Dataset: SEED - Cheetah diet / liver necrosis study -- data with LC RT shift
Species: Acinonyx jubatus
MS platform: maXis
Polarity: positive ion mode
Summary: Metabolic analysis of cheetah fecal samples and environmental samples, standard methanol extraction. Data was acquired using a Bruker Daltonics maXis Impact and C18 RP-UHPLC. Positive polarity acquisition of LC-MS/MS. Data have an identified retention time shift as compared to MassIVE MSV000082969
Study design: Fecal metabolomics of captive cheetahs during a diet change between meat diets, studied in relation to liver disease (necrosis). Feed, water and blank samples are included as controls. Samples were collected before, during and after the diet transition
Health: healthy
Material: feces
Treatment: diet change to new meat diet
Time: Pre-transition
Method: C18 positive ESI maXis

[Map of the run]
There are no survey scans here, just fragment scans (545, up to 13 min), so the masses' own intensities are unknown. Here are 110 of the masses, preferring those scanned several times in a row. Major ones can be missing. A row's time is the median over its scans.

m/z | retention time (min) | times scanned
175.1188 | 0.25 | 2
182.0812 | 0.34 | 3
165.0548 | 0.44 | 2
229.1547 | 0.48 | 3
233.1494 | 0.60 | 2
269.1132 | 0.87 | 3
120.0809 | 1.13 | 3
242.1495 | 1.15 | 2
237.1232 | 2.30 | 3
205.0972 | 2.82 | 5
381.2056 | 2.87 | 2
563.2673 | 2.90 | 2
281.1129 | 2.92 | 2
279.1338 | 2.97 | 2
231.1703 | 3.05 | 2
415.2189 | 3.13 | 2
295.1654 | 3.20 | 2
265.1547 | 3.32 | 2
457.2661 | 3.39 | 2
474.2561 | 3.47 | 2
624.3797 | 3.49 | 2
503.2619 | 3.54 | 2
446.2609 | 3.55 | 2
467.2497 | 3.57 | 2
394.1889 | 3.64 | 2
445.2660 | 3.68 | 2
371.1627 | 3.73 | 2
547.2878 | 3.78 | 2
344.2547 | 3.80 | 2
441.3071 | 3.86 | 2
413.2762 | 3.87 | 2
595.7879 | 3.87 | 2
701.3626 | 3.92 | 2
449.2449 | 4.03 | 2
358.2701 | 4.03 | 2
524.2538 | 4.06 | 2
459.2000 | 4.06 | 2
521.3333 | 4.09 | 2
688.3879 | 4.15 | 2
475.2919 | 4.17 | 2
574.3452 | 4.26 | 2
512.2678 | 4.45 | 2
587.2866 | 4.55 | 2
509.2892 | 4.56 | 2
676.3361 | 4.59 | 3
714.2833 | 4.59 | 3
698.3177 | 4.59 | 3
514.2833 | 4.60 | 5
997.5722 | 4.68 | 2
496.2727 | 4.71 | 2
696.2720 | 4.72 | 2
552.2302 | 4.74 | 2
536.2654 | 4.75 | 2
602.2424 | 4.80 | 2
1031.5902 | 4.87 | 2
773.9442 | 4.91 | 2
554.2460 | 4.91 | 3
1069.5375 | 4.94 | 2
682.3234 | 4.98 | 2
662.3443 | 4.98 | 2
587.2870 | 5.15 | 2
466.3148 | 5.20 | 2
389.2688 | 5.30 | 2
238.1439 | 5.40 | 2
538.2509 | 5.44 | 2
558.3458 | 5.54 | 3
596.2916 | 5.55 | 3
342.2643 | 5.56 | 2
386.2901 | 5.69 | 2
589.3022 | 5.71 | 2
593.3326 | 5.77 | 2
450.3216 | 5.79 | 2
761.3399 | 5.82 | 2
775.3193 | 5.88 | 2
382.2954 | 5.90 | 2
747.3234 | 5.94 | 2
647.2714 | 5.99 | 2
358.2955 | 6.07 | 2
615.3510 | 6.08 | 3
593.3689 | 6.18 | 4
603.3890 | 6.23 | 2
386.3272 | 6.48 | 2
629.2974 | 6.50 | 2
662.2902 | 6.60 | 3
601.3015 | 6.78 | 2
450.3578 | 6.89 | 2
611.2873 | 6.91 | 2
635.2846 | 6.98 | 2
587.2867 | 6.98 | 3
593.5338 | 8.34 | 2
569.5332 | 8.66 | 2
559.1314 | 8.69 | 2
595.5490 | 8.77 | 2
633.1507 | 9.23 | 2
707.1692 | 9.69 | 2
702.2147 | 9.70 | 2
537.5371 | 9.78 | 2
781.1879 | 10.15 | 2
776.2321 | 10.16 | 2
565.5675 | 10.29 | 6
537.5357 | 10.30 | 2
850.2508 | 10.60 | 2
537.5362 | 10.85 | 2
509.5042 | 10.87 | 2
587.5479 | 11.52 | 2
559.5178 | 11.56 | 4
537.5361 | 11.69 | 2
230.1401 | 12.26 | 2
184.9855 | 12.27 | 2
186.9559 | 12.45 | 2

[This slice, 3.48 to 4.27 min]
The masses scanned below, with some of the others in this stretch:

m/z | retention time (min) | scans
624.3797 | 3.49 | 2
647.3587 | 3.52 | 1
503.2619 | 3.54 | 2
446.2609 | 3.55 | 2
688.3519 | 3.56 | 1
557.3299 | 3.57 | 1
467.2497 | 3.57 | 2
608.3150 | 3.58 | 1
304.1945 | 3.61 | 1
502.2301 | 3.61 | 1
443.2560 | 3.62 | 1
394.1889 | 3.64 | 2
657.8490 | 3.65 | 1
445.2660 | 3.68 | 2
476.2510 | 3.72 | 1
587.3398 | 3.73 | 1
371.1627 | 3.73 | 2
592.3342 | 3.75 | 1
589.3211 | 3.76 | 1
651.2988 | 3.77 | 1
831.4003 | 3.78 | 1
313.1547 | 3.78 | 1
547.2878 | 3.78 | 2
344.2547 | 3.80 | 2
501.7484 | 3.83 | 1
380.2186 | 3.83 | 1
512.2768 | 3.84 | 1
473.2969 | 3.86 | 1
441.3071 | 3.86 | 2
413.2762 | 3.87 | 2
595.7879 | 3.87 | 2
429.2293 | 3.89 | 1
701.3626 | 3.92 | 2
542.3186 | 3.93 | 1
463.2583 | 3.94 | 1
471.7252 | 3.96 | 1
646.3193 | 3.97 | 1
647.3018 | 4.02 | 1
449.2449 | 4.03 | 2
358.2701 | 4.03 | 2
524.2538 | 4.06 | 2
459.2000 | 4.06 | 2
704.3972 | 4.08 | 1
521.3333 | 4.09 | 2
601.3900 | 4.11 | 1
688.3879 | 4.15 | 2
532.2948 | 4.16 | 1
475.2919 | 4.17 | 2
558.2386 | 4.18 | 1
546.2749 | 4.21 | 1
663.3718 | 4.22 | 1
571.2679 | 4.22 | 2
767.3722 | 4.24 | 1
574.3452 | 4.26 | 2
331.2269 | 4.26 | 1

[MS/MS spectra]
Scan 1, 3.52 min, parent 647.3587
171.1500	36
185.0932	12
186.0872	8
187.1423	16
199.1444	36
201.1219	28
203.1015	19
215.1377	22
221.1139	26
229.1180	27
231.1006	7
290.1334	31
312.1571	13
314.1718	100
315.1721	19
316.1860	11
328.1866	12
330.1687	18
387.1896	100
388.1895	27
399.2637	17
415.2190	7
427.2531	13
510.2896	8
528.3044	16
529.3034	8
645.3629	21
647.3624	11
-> Unknown.

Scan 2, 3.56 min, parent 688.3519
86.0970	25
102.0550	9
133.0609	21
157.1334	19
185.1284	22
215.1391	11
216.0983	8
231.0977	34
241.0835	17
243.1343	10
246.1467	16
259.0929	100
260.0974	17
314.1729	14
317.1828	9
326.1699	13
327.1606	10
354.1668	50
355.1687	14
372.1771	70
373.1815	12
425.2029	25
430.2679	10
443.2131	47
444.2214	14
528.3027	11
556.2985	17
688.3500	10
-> Small ions: 157.1334 C8H17N2O+, 102.0550 C4H8NO2+, 86.0970 C5H12N+. Often a marker: 86.0970 (leucine or isoleucine immonium); isomers are possible.

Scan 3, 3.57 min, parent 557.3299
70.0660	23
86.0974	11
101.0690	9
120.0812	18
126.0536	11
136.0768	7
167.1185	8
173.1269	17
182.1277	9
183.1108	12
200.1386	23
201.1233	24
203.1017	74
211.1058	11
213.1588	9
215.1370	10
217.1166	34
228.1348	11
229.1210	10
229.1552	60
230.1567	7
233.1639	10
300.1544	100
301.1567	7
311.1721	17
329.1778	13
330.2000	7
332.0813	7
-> Ion formula probably C25H45N6O8+. (p = 0.53).
Peaks: m/z 329.1778 C9H25N6O7+; m/z 311.1721 C14H23N4O4+; m/z 300.1544 C11H20N6O4+•; m/z 233.1639 C12H19N5+•; m/z 229.1552 C11H21N2O3+; m/z 229.1210 C13H15N3O+•; m/z 228.1348 C10H18N3O3+; m/z 201.1233 C9H17N2O3+; m/z 200.1386 C9H18N3O2+; m/z 183.1108 C7H13N5O+•; m/z 167.1185 C9H15N2O+; m/z 126.0536 C4H6N4O+•; m/z 120.0812 C8H10N+; m/z 86.0974 C5H12N+; m/z 70.0660 C4H8N+

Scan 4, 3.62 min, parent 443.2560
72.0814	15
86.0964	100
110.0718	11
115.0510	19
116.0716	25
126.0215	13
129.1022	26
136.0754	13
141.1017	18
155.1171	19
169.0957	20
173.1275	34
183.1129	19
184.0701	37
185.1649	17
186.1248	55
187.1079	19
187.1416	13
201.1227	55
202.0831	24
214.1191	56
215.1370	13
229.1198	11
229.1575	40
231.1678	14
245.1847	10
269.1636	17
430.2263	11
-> Small ions: 129.1022 C6H13N2O+, 110.0718 C5H8N3+, 86.0964 C5H12N+, 72.0814 C4H10N+. Often a marker: 86.0964 (leucine or isoleucine immonium); isomers are possible.

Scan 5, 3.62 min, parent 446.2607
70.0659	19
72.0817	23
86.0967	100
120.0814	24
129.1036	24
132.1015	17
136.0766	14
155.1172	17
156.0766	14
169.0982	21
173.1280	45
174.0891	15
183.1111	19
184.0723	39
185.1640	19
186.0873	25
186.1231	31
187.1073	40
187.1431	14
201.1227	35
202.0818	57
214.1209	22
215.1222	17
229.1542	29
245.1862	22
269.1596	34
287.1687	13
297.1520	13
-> Small ions: 156.0766 C6H10N3O2+, 120.0814 C8H10N+, 86.0967 C5H12N+. Often a marker: 120.0814 (phenylalanine immonium); isomers are possible. Formula candidates: C19H36N5O7+, score 0.12.

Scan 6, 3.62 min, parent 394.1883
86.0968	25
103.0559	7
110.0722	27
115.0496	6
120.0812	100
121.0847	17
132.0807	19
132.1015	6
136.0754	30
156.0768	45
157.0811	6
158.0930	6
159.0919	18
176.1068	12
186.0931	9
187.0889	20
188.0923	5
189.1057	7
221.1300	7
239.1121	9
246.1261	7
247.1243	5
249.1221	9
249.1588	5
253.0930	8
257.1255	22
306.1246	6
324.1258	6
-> Small ions: 159.0919 C10H11N2+, 158.0930 C6H12N3O2+, 156.0768 C6H10N3O2+, 136.0754 C8H10NO+, 132.0807 C9H10N+, 120.0812 C8H10N+, 86.0968 C5H12N+. Often a marker: 159.0919 (tryptophan immonium), 136.0754 (tyrosine immonium), 120.0812 (phenylalanine immonium); isomers are possible.

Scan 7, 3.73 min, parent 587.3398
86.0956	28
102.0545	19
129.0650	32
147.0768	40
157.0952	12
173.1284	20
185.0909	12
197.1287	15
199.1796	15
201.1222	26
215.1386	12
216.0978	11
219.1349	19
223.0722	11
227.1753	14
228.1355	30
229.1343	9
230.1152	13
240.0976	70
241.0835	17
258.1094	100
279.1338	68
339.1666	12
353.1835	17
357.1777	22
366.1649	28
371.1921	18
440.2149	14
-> Ion formula probably C26H47N6O9+. (p = 0.80).
Peaks: m/z 440.2149 C19H30N5O7+; m/z 371.1921 C16H27N4O6+; m/z 357.1777 C15H25N4O6+; m/z 339.1666 C15H23N4O5+; m/z 279.1338 C14H19N2O4+; m/z 258.1094 C10H16N3O5+; m/z 241.0835 C11H9N6O+; m/z 240.0976 C10H14N3O4+; m/z 229.1343 C14H17N2O+; m/z 227.1753 C12H23N2O2+; m/z 216.0978 C8H14N3O4+; m/z 215.1386 C10H19N2O3+; m/z 197.1287 C10H17N2O2+; m/z 185.0909 C6H11N5O2+•; m/z 173.1284 C8H17N2O2+; m/z 147.0768 C5H11N2O3+; m/z 102.0545 C4H8NO2+; m/z 86.0956 C5H12N+

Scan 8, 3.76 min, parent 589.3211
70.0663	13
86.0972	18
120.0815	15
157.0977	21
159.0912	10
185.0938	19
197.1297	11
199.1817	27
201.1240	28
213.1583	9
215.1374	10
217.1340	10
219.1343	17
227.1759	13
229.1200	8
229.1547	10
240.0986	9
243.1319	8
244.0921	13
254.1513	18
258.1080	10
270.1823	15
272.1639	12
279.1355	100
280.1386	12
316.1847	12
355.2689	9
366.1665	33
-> Small ions: 157.0977 C7H13N2O2+, 120.0815 C8H10N+.

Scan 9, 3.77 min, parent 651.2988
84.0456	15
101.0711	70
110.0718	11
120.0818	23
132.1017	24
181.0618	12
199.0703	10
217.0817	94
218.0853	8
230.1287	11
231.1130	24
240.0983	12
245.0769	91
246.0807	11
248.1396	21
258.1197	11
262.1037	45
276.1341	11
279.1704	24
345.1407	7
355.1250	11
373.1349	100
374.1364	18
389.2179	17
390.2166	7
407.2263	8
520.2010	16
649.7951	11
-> Small ions: 132.1017 C6H14NO2+, 110.0718 C5H8N3+, 101.0711 C4H9N2O+.

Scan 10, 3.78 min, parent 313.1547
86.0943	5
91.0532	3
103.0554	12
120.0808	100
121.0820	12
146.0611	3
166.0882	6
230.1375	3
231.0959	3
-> Likely Phe-Phe, NC(Cc1ccccc1)C(=O)NC(Cc1ccccc1)C(=O)O or a close isomer (C18H20N2O3, [M+H]+). (p = 0.80). Likely class: Carboxylic acids and derivatives. This scan alone may not settle the call.
Peaks: m/z 120.0808 C8H10N+

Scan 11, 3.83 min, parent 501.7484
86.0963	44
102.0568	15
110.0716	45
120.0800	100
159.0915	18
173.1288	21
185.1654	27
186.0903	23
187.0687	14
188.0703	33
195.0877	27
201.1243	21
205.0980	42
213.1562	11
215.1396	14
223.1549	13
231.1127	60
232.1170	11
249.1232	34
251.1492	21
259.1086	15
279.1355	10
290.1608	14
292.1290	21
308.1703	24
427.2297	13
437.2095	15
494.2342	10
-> Small ions: 173.1288 C8H17N2O2+, 159.0915 C10H11N2+, 110.0716 C5H8N3+, 86.0963 C5H12N+. Often a marker: 159.0915 (tryptophan immonium), 110.0716 (histidine immonium), 86.0963 (leucine or isoleucine immonium); isomers are possible.

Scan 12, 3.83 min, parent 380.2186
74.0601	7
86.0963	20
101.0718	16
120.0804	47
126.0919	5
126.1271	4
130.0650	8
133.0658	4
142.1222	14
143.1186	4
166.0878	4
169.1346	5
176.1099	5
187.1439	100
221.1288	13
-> [M+H]+ of C19H29N3O5; a weak lead is Thr-Ile-Phe, CCC(C)C(NC(=O)C(N)C(C)O)C(=O)NC(Cc1ccccc1)C(=O)O or something close to it. (p = 0.52). Likely class: Polypeptides.
Peaks: m/z 221.1288 C12H17N2O2+; m/z 187.1439 C9H19N2O2+; m/z 169.1346 C9H17N2O+; m/z 142.1222 C8H16NO+; m/z 133.0658 C9H9O+; m/z 130.0650 C9H8N+; m/z 126.1271 C8H16N+; m/z 126.0919 C7H12NO+; m/z 120.0804 C8H10N+; m/z 101.0718 C4H9N2O+; m/z 86.0963 C5H12N+; m/z 74.0601 C3H8NO+
Structure candidates for C19H29N3O5 [M+H]+, most likely first: Thr-Ile-Phe, CCC(C)C(NC(=O)C(N)C(C)O)C(=O)NC(Cc1ccccc1)C(=O)O: 44%; Thr-Leu-Phe, CC(C)CC(NC(=O)C(N)C(C)O)C(=O)NC(Cc1ccccc1)C(=O)O: 7%; other: 49%

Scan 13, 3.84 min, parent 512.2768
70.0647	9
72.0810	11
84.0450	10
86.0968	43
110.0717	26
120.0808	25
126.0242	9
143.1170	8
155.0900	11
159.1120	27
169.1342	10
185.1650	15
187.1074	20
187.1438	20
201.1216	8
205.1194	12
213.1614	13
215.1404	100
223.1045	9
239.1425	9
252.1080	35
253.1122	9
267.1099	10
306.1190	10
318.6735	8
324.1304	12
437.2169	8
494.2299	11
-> Small ions: 169.1342 C9H17N2O+, 120.0808 C8H10N+, 110.0717 C5H8N3+, 86.0968 C5H12N+, 84.0450 C4H6NO+, 72.0810 C4H10N+, 70.0647 C4H8N+. Often a marker: 120.0808 (phenylalanine immonium), 110.0717 (histidine immonium), 86.0968 (leucine or isoleucine immonium); isomers are possible.

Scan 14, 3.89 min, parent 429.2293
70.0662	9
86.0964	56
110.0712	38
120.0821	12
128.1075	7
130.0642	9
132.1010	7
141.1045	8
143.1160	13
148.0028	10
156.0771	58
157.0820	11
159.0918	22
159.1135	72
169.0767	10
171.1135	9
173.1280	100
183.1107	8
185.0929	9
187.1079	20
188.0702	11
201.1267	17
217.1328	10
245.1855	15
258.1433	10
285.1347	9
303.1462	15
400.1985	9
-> Small ions: 171.1135 C8H15N2O2+, 169.0767 C11H9N2+, 159.1135 C7H15N2O2+, 159.0918 C10H11N2+, 156.0771 C6H10N3O2+, 128.1075 C7H14NO+, 110.0712 C5H8N3+, 86.0964 C5H12N+. Often a marker: 159.0918 (tryptophan immonium), 110.0712 (histidine immonium), 86.0964 (leucine or isoleucine immonium); isomers are possible.

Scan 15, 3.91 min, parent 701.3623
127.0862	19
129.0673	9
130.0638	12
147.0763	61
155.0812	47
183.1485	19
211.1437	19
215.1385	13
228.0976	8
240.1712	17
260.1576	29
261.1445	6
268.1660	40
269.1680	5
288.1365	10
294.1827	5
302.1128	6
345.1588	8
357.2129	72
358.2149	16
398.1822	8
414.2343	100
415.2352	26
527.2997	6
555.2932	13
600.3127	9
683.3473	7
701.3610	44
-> Small ions: 155.0812 C7H11N2O2+, 147.0763 C5H11N2O3+.

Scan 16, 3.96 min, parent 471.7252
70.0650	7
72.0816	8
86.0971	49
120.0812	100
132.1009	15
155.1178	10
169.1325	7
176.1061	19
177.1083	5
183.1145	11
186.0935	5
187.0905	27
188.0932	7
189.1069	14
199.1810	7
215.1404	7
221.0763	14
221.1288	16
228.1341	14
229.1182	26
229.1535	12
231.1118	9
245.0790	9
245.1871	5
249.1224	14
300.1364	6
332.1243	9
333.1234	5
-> Small ions: 155.1178 C8H15N2O+, 120.0812 C8H10N+, 70.0650 C4H8N+. Often a marker: 120.0812 (phenylalanine immonium); isomers are possible.

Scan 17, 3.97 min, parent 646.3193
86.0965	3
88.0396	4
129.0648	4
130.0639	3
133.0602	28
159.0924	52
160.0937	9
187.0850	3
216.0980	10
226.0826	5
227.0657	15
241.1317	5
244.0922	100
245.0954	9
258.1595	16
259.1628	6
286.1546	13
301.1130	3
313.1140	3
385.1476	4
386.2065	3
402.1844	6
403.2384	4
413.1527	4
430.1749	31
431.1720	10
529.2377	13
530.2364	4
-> Ion formula probably C30H44N7O9+. (p = 0.80).
Peaks: m/z 431.1720 C23H27O8+; m/z 430.1749 C22H26N2O7+•; m/z 385.1476 C14H21N6O7+; m/z 286.1546 C16H20N3O2+; m/z 258.1595 C15H20N3O+; m/z 244.0922 C9H14N3O5+; m/z 227.0657 C9H11N2O5+; m/z 226.0826 C9H12N3O4+; m/z 216.0980 C8H14N3O4+; m/z 159.0924 C10H11N2+; m/z 133.0602 C4H9N2O3+
Structure candidates for C30H43N7O9 [M+H]+, most likely first: CCC(C)C(NC(=O)C(CC(N)=O)NC(=O)C(CC(=O)O)NC(=O)C(Cc1c[nH]c2ccccc12)NC(=O)C(N)C(C)C)C(=O)O: 12%; CC(C)C(N)C(=O)NC(Cc1c[nH]c2ccccc12)C(=O)NC(C(=O)NC(CC(N)=O)C(=O)NC(CCC(=O)O)C(=O)O)C(C)C (in silico): 4%; CCCC(NC(=O)C(N)C(C)C)C(=O)NC(Cc1c[nH]c2ccccc12)C(=O)NC(CCC(N)=O)C(=O)NC(CC(=O)O)C(=O)O (in silico): 3%; other: 81%

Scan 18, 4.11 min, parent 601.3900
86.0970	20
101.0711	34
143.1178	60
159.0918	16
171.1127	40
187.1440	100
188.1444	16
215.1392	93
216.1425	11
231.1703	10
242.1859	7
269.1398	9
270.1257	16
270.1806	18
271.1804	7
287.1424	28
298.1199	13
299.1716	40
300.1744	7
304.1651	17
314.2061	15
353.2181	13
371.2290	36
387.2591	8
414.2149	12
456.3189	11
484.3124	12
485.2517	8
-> [M+H]+ of C28H52N6O8; a weak lead is CCC(C)C(NC(=O)C(N)C(C)O)C(=O)NCC(=O)NC(CC(C)C)C(=O)NC(C(=O)NC(C(=O)O)C(C)C)C(C)C or something close to it. (p = 0.51).
Peaks: m/z 484.3124 C23H42N5O6+; m/z 456.3189 C22H42N5O5+; m/z 371.2290 C17H31N4O5+; m/z 314.2061 C13H26N6O3+•; m/z 304.1651 C16H22N3O3+; m/z 299.1716 C13H23N4O4+; m/z 271.1804 C17H23N2O+; m/z 270.1806 C13H24N3O3+; m/z 270.1257 C17H18O3+•; m/z 269.1398 C15H17N4O+; m/z 242.1859 C12H24N3O2+; m/z 231.1703 C11H23N2O3+; m/z 215.1392 C10H19N2O3+; m/z 187.1440 C9H19N2O2+; m/z 171.1127 C8H15N2O2+; m/z 159.0918 C10H11N2+; m/z 143.1178 C7H15N2O+; m/z 101.0711 C4H9N2O+; m/z 86.0970 C5H12N+

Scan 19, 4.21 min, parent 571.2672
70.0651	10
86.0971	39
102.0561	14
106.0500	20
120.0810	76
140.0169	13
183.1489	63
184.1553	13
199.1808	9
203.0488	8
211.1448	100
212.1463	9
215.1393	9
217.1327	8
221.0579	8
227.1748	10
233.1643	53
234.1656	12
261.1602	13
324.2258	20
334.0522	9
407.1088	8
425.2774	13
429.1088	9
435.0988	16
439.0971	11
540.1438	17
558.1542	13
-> Small ions: 120.0810 C8H10N+, 106.0500 C3H8NO3+, 70.0651 C4H8N+. Often a marker: 120.0810 (phenylalanine immonium); isomers are possible.

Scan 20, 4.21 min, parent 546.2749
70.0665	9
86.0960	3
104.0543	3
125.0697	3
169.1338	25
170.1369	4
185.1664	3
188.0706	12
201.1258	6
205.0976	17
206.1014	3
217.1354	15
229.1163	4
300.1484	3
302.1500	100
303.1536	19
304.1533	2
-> C27H40N5O5S+; most likely C27H39N5O5S as [M+H]+. No structure assigned. (p = 0.76). Likely class: Carboxylic acids and derivatives.
Peaks: m/z 205.0976 C11H13N2O2+; m/z 188.0706 C11H10NO2+; m/z 169.1338 C9H17N2O+
Structure candidates for C27H39N5O5S [M+H]+, most likely first: CCC(C)C(N)C(=O)NC(CCSC)C(=O)N1CCCC1C(=O)NC(Cc1c[nH]c2ccccc12)C(=O)O (in silico): 5%; CCC(C)C(NC(=O)C(N)CCSC)C(=O)N1CCCC1C(=O)NC(Cc1c[nH]c2ccccc12)C(=O)O (in silico): 5%; CSCCC(N)C(=O)NC(CC(C)C)C(=O)N1CCCC1C(=O)NC(Cc1c[nH]c2ccccc12)C(=O)O (in silico): 4%; CSCCC(NC(=O)C(N)CC(C)C)C(=O)N1CCCC1C(=O)NC(Cc1c[nH]c2ccccc12)C(=O)O (in silico): 3%; other: 83%

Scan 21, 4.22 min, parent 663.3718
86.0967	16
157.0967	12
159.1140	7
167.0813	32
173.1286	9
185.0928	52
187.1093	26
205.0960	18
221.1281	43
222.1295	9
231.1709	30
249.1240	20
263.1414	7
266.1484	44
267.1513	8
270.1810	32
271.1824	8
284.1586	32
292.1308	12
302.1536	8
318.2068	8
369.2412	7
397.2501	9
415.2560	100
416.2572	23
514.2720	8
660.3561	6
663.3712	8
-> Ion formula probably C32H51N6O9+. This scan alone may not settle the call. (p = 0.53).
Peaks: m/z 663.3712 C32H51N6O9+ precursor; m/z 514.2720 C31H36N3O4+; m/z 415.2560 C19H35N4O6+; m/z 397.2501 C24H33N2O3+; m/z 318.2068 C19H28NO3+; m/z 302.1536 C21H20NO+; m/z 292.1308 C16H20O5+•; m/z 270.1810 C13H24N3O3+; m/z 249.1240 C13H17N2O3+; m/z 231.1709 C11H23N2O3+; m/z 221.1281 C12H17N2O2+; m/z 205.0960 C9H11N5O+•; m/z 185.0928 C8H13N2O3+; m/z 173.1286 C8H17N2O2+; m/z 167.0813 C8H11N2O2+; m/z 159.1140 C7H15N2O2+; m/z 157.0967 C7H13N2O2+; m/z 86.0967 C5H12N+

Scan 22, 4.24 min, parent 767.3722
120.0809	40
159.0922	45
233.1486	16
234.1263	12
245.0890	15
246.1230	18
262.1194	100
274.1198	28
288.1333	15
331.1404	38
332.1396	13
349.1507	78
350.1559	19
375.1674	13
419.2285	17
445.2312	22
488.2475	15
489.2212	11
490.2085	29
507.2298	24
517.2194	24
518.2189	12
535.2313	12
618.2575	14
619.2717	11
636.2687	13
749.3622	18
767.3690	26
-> Ion formula probably C37H51N8O10+. (p = 0.80).
Peaks: m/z 767.3690 C37H51N8O10+ precursor; m/z 749.3622 C37H49N8O9+ loss of H2O; m/z 619.2717 C28H39N6O10+; m/z 618.2575 C32H36N5O8+; m/z 518.2189 C30H32NO7+; m/z 507.2298 C21H31N8O7+; m/z 488.2475 C19H34N7O8+; m/z 332.1396 C20H18N3O2+; m/z 331.1404 C16H19N4O4+; m/z 288.1333 C13H16N6O2+•; m/z 274.1198 C14H16N3O3+; m/z 262.1194 C13H16N3O3+; m/z 234.1263 C14H18O3+•; m/z 159.0922 C10H11N2+; m/z 120.0809 C8H10N+

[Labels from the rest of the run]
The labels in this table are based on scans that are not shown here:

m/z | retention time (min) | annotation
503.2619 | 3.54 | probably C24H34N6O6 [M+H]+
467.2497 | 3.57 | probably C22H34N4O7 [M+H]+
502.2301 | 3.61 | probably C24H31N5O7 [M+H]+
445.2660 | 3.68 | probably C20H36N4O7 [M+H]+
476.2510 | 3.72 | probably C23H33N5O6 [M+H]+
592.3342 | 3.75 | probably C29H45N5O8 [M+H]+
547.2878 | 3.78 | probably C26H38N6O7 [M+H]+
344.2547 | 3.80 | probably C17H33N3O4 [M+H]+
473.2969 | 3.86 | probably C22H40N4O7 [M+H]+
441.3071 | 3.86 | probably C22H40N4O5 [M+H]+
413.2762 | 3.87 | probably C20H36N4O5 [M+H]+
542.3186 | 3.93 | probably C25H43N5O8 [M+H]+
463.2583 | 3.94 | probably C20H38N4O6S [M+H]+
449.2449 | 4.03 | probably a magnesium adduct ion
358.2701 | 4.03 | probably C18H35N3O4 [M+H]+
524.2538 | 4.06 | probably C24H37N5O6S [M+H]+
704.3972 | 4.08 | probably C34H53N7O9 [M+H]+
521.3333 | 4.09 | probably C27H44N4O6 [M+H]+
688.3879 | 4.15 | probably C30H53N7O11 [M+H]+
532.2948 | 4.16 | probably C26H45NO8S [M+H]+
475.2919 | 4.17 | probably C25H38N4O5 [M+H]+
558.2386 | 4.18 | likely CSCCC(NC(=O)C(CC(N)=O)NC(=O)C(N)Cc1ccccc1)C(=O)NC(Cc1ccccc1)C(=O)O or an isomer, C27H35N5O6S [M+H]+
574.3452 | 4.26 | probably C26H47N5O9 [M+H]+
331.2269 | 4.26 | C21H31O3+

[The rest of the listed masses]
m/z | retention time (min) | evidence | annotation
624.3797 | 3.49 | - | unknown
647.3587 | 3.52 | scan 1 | unknown
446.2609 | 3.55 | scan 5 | unknown
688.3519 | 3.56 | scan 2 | unknown
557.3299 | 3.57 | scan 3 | tentatively C25H45N6O8+
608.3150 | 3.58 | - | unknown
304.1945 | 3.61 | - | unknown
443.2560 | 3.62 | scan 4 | unknown
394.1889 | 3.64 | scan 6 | unknown
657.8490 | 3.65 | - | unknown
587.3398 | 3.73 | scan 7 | tentatively C26H47N6O9+
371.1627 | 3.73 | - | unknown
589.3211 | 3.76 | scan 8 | unknown
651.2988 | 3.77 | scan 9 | unknown
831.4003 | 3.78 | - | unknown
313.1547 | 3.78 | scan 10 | likely Phe-Phe or an isomer, C18H20N2O3 [M+H]+
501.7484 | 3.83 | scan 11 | unknown
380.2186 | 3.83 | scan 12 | tentatively Thr-Ile-Phe or an isomer, C19H29N3O5 [M+H]+
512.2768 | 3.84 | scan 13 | unknown
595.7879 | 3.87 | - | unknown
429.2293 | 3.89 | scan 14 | unknown
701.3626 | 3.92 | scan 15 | unknown
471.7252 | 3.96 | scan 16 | unknown
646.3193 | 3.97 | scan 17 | tentatively C30H44N7O9+
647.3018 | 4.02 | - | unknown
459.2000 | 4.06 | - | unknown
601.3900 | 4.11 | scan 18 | tentatively CCC(C)C(NC(=O)C(N)C(C)O)C(=O)NCC(=O)NC(CC(C)C)C(=O)NC(C(=O)NC(C(=O)O)C(C)C)C(C)C or an isomer, C28H52N6O8 [M+H]+
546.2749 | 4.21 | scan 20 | probably C27H39N5O5S [M+H]+
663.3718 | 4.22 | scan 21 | tentatively C32H51N6O9+
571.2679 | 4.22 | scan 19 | unknown
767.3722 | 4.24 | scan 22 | tentatively C37H51N8O10+